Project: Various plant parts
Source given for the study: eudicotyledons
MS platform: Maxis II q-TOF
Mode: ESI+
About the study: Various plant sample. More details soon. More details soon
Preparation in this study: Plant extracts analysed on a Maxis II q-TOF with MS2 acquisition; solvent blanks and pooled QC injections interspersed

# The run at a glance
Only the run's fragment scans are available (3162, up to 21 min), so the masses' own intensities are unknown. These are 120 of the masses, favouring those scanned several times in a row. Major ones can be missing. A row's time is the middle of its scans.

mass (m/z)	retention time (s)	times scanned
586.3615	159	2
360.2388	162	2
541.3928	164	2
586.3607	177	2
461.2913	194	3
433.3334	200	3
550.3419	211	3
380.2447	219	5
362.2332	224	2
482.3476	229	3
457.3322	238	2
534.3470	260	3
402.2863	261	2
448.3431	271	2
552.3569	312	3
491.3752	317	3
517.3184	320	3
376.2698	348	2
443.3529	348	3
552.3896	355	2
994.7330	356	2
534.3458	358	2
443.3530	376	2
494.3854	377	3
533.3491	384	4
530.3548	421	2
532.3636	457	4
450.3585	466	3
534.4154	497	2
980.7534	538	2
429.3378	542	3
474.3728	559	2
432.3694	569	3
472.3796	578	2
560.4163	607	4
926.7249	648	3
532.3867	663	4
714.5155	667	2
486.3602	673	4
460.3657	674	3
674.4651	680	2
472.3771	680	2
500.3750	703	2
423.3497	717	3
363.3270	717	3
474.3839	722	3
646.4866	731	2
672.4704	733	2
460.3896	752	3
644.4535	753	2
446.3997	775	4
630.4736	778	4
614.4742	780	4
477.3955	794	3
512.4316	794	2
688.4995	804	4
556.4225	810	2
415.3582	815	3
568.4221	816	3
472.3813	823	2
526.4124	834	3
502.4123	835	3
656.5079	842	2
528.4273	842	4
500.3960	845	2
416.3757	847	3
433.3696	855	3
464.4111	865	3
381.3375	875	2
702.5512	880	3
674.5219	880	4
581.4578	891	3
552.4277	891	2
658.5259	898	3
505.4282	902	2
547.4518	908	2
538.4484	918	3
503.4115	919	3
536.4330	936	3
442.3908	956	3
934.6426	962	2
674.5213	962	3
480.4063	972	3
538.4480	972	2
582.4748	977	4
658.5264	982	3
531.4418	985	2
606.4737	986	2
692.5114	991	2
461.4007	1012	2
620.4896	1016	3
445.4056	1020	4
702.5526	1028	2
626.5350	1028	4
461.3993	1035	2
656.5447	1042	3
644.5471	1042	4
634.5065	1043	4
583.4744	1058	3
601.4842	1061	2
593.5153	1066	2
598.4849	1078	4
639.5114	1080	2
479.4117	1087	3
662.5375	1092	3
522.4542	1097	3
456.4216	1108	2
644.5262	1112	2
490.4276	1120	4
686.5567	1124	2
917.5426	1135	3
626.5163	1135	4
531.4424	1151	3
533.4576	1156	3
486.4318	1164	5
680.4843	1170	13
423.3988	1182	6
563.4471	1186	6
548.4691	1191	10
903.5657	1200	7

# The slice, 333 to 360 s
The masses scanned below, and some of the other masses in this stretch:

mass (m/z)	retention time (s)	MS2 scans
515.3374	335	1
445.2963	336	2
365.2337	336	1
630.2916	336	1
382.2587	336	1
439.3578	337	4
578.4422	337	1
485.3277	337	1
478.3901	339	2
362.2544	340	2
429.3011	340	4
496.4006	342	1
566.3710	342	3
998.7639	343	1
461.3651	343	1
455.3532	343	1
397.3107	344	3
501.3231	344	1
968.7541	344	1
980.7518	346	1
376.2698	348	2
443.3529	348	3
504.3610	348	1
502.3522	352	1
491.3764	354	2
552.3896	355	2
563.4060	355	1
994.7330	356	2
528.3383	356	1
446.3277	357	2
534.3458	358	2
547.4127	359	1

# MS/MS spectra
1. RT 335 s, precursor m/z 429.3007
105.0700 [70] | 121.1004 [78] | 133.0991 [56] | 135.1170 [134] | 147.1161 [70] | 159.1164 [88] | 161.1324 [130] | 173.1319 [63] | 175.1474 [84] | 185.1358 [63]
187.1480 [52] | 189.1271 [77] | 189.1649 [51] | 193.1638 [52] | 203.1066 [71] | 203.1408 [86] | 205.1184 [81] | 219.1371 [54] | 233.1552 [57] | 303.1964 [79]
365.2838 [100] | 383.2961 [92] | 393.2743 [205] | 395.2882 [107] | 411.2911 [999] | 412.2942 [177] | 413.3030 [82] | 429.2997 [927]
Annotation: Composition C27H41O4+; not identified further. This scan alone may not settle the call. Estimated probability 0.97.
Assigned peaks:
  429.2997: C27H41O4+ (precursor)
  411.2911: C27H39O3+ (H2O lost)
  383.2961: C26H39O2+ (CH2O2 lost)
  365.2838: C26H37O+ (CH2O2 + H2O lost)
  303.1964: C19H27O3+
  233.1552: C15H21O2+
  203.1066: C13H15O2+
  189.1649: C14H21+
  189.1271: C13H17O+
  187.1480: C14H19+
  105.0700: C8H9+

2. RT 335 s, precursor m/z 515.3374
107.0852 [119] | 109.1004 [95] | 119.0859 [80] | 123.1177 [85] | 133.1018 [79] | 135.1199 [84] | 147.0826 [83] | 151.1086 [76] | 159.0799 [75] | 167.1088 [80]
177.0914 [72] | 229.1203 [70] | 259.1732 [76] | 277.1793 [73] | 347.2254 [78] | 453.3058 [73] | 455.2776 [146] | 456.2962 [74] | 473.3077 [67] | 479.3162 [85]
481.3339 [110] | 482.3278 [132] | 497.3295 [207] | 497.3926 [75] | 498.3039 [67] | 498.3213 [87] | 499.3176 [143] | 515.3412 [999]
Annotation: Tentative composition C31H47O6+.

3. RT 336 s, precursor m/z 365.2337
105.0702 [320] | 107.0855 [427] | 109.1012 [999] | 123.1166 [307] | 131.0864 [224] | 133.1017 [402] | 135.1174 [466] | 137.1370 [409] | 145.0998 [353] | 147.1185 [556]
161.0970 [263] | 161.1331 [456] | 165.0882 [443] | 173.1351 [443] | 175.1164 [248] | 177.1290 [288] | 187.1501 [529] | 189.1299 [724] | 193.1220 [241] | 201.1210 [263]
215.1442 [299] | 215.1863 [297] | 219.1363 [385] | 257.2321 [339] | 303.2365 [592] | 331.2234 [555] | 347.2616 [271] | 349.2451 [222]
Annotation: Composition C21H33O5+; not identified further.

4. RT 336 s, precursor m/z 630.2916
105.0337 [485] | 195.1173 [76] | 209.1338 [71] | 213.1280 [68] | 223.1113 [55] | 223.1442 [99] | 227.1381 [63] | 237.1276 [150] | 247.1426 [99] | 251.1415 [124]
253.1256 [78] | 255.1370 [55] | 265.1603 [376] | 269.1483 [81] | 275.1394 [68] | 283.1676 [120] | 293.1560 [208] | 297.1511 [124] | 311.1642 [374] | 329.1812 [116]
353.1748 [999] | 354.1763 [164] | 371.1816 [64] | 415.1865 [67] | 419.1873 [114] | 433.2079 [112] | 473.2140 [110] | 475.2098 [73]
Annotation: C33H44NO11+; most likely C33H40O11 as [M+NH4]+. No structure assigned. Estimated probability 0.99.
Assigned peaks:
  433.2079: C20H33O10+
  419.1873: C26H27O5+
  353.1748: C22H25O4+
  329.1812: C13H29O9+
  311.1642: C20H23O3+
  297.1511: C19H21O3+
  293.1560: C20H21O2+
  265.1603: C19H21O+
  237.1276: C17H17O+
  223.1113: C16H15O+
  213.1280: C15H17O+
  209.1338: C16H17+
  195.1173: C15H15+
  105.0337: C7H5O+

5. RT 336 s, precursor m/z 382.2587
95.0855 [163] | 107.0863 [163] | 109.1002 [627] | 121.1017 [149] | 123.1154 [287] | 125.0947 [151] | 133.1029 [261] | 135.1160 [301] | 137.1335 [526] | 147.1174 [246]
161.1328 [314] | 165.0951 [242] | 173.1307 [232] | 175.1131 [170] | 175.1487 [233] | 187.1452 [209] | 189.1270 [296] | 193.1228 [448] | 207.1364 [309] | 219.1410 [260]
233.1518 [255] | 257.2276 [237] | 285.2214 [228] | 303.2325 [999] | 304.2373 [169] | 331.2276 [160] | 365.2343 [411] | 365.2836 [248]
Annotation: C21H36NO5+; most likely C21H32O5 as [M+NH4]+. No structure assigned. Estimated probability 0.96.
Assigned peaks:
  365.2343: C21H33O5+ (NH3 lost)
  303.2325: C20H31O2+ (CH5NO3 lost)
  285.2214: C20H29O+
  257.2276: C19H29+
  193.1228: C12H17O2+
  189.1270: C13H17O+
  175.1131: C12H15O+
  137.1335: C10H17+
  107.0863: C8H11+
  95.0855: C7H11+

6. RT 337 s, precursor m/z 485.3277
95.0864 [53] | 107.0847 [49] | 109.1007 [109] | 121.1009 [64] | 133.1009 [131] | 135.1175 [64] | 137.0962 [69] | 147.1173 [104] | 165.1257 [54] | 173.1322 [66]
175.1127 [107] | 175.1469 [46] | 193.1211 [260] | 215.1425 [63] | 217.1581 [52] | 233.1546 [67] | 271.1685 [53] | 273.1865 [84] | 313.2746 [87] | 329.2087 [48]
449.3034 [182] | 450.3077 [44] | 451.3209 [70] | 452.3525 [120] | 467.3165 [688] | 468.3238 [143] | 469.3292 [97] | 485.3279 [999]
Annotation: Composition C30H45O5+; not identified further. Estimated probability 1.00.
Assigned peaks:
  485.3279: C30H45O5+ (precursor)
  468.3238: C30H44O4+•
  467.3165: C30H43O4+ (H2O lost)
  313.2746: C19H37O3+
  273.1865: C18H25O2+
  271.1685: C18H23O2+
  233.1546: C15H21O2+
  215.1425: C15H19O+
  175.1127: C12H15O+
  173.1322: C13H17+
  137.0962: C9H13O+
  109.1007: C8H13+
  95.0864: C7H11+

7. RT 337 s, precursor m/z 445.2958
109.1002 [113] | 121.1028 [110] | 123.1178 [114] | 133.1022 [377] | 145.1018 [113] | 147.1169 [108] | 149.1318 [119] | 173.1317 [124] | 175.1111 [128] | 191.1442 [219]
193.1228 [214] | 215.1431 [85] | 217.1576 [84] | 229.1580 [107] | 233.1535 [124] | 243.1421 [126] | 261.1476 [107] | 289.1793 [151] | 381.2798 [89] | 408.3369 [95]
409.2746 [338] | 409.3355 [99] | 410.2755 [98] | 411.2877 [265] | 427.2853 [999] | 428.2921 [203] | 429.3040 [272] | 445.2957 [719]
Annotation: Composition C27H41O5+; not identified further. Estimated probability 0.99.
Assigned peaks:
  445.2957: C27H41O5+ (precursor)
  428.2921: C27H40O4+•
  427.2853: C27H39O4+ (H2O lost)
  409.2746: C27H37O3+ (2 H2O lost)
  381.2798: C26H37O2+ (CH2O2 + H2O lost)
  289.1793: C18H25O3+
  233.1535: C15H21O2+
  215.1431: C15H19O+
  193.1228: C12H17O2+
  191.1442: C13H19O+
  145.1018: C11H13+

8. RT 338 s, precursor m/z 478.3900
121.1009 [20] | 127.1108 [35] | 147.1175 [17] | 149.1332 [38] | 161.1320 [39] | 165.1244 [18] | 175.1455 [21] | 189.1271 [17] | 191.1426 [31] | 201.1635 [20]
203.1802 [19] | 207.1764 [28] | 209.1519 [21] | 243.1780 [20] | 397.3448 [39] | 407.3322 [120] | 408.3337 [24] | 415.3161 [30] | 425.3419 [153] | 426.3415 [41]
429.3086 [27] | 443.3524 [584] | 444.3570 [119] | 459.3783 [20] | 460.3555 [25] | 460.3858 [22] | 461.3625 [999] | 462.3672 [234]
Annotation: C29H52NO4+; most likely C29H48O4 as [M+NH4]+. No structure assigned. Estimated probability 0.94.
Assigned peaks:
  461.3625: C29H49O4+ (NH3 lost)
  443.3524: C29H47O3+ (H2O + NH3 lost)
  425.3419: C29H45O2+ (2 H2O + NH3 lost)
  407.3322: C29H43O+

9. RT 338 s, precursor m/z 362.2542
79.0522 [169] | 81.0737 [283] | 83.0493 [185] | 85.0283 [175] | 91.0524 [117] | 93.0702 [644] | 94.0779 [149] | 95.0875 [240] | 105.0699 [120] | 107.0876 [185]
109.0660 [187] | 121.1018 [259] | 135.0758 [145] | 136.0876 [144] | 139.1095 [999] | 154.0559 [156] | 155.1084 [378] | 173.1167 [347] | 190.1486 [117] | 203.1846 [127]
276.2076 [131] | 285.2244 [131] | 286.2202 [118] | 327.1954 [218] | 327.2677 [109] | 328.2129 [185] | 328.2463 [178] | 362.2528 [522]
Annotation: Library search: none. Formula: undetermined. By mass alone: 109.0660 C7H9O+, 105.0699 C8H9+, 93.0702 C7H9+, 85.0283 C4H5O2+.

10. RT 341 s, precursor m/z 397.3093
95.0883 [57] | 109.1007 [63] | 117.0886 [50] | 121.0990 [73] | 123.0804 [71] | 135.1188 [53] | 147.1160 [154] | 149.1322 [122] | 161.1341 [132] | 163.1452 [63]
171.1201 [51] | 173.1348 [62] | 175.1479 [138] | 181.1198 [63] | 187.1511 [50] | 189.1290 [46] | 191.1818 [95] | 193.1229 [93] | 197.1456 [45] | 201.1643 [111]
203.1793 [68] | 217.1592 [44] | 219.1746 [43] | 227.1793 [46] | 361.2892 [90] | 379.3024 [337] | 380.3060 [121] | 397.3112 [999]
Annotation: Tentative composition C27H41O2+. Estimated probability 0.73.
Assigned peaks:
  397.3112: C27H41O2+ (precursor)
  379.3024: C27H39O+ (H2O lost)
  361.2892: C27H37+ (2 H2O lost)
  227.1793: C17H23+
  219.1746: C15H23O+
  217.1592: C15H21O+
  203.1793: C15H23+
  201.1643: C15H21+
  193.1229: C12H17O2+
  189.1290: C13H17O+
  123.0804: C8H11O+
  109.1007: C8H13+

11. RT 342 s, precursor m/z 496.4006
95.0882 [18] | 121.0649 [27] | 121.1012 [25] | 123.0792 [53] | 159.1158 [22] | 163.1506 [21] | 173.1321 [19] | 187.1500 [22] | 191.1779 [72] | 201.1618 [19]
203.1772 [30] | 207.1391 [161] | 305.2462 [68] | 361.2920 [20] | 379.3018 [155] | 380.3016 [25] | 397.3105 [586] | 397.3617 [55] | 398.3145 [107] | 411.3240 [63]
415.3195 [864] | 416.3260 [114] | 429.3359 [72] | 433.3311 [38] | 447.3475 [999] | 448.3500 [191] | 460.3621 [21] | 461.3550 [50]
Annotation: C29H54NO5+; most likely C29H50O5 as [M+NH4]+. No structure assigned. Estimated probability 0.82.
Assigned peaks:
  447.3475: C28H47O4+
  429.3359: C28H45O3+
  415.3195: C27H43O3+
  397.3105: C27H41O2+
  379.3018: C27H39O+
  207.1391: C13H19O2+

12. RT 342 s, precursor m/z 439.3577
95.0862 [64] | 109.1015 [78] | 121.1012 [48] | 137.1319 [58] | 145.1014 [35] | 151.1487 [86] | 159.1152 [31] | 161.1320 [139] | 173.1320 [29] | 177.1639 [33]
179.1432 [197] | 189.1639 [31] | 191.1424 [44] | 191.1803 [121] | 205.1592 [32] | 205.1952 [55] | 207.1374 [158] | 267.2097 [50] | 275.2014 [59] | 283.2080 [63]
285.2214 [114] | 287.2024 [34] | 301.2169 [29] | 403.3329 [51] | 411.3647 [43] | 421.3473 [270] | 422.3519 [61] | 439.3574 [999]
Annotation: Composition C30H47O2+; not identified further. Estimated probability 1.00.
Assigned peaks:
  439.3574: C30H47O2+ (precursor)
  421.3473: C30H45O+ (H2O lost)
  411.3647: C29H47O+ (CO lost)
  301.2169: C20H29O2+
  287.2024: C19H27O2+
  285.2214: C20H29O+
  283.2080: C20H27O+
  275.2014: C18H27O2+
  207.1374: C13H19O2+
  205.1952: C15H25+
  205.1592: C14H21O+
  191.1803: C14H23+
  189.1639: C14H21+
  179.1432: C12H19O+
  177.1639: C13H21+
  173.1320: C13H17+
  151.1487: C11H19+
  145.1014: C11H13+
  109.1015: C8H13+
  95.0862: C7H11+

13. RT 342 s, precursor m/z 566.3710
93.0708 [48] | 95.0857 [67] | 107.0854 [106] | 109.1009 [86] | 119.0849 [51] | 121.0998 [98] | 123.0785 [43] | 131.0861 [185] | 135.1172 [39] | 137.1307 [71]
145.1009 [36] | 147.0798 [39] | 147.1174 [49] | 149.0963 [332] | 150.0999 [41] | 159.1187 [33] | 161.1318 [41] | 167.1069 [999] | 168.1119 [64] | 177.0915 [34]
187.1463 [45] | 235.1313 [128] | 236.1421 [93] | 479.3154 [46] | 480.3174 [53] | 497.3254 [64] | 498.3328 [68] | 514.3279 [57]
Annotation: Tentative composition C31H52NO8+. This scan alone may not settle the call. Estimated probability 0.74.
Assigned peaks:
  167.1069: C10H15O2+
  149.0963: C10H13O+
  131.0861: C10H11+
  109.1009: C8H13+
  107.0854: C8H11+
  95.0857: C7H11+
  93.0708: C7H9+

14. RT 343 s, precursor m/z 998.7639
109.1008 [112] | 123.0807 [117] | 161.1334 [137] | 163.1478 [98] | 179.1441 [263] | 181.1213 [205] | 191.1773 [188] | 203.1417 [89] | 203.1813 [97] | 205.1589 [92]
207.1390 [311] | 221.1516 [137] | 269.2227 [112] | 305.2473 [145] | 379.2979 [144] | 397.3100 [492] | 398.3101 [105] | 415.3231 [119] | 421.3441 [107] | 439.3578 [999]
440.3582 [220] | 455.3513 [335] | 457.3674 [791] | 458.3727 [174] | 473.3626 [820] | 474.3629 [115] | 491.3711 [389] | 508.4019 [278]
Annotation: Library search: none. Formula: undetermined.

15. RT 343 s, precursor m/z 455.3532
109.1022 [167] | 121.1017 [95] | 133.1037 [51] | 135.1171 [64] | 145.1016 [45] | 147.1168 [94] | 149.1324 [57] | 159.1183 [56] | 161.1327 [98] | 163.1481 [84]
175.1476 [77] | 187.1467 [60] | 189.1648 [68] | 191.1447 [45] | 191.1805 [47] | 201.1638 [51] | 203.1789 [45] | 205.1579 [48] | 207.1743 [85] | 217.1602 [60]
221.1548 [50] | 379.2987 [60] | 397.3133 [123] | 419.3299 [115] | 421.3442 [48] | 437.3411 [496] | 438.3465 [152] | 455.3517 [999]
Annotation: C30H47O3+; most likely C30H46O3 as [M+H]+. No structure assigned. Estimated probability 0.78.
Assigned peaks:
  455.3517: C30H47O3+ (precursor)
  437.3411: C30H45O2+ (H2O lost)
  419.3299: C30H43O+ (2 H2O lost)
  397.3133: C27H41O2+ (C3H6O lost)
  379.2987: C27H39O+ (C3H8O2 lost)
  221.1548: C14H21O2+
  217.1602: C15H21O+
  207.1743: C14H23O+
  203.1789: C15H23+
  201.1638: C15H21+
  191.1805: C14H23+
  191.1447: C13H19O+
  189.1648: C14H21+
  145.1016: C11H13+
  109.1022: C8H13+

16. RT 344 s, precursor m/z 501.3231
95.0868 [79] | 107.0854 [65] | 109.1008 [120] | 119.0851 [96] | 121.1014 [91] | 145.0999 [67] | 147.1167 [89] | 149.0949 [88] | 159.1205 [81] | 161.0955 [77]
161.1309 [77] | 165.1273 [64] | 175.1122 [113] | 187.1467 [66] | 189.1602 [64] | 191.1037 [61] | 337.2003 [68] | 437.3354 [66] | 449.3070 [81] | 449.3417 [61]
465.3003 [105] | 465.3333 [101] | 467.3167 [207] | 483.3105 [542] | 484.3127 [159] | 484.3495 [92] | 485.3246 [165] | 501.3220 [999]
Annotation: Tentative composition C30H45O6+.

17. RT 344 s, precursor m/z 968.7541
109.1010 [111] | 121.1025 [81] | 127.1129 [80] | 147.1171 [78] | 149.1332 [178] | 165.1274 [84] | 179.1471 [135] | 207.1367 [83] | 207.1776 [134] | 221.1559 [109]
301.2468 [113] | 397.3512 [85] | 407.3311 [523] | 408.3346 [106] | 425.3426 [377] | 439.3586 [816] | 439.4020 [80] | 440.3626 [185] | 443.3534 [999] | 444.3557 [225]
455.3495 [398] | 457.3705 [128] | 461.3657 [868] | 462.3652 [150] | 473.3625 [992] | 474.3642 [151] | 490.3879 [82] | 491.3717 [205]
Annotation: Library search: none. Formula: undetermined. By mass alone: 127.1129 C8H15O+, 109.1010 C8H13+.

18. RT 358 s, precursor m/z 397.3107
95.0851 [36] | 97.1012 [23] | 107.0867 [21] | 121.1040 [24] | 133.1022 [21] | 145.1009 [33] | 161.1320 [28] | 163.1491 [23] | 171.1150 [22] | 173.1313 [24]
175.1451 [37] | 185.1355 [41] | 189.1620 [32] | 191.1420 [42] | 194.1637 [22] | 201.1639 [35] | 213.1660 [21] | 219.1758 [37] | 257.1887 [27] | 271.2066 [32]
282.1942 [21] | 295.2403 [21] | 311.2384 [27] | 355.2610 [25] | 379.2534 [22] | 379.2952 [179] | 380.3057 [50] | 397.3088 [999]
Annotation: Tentative composition C27H41O2+. May be an in-source fragment.

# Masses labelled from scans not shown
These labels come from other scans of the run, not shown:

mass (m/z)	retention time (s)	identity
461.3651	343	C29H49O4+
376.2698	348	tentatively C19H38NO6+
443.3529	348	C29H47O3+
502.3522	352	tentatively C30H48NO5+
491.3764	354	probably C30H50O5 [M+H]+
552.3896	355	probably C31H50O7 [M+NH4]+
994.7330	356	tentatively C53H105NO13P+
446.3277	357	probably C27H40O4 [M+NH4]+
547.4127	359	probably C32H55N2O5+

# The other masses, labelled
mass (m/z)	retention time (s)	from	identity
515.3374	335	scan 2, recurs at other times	tentatively C31H47O6+ (perhaps background, or a peak's tail)
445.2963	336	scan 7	C27H41O5+
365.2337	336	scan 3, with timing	probably [M+H]+ of the molecule that gives 382.2587 (C21H32O5)
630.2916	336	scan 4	probably C33H40O11 [M+NH4]+
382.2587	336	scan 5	probably C21H32O5 [M+NH4]+
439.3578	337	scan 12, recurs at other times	C30H47O2+ (perhaps background, or a peak's tail)
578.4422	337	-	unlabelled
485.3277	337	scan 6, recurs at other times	C30H45O5+ (perhaps background, or a peak's tail)
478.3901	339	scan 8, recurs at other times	probably C29H48O4 [M+NH4]+ (perhaps background, or a peak's tail)
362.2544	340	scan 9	unlabelled
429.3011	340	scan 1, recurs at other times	probably C27H41O4+ (perhaps background, or a peak's tail)
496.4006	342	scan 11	probably C29H50O5 [M+NH4]+
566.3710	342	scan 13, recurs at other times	tentatively C31H52NO8+ (perhaps background, or a peak's tail)
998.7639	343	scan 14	unlabelled
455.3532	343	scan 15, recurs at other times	probably C30H46O3 [M+H]+ (perhaps background, or a peak's tail)
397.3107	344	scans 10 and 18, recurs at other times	tentatively C27H41O2+ (perhaps background, or a peak's tail)
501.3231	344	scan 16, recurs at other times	tentatively C30H45O6+ (perhaps background, or a peak's tail)
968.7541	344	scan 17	unlabelled
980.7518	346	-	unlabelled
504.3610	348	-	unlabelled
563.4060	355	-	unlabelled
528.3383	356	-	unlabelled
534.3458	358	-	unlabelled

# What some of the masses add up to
- At 336 s, 2 masses probably come from one molecule, C21H32O5: 382.2587 [M+NH4]+ and 365.2337 [M+H]+.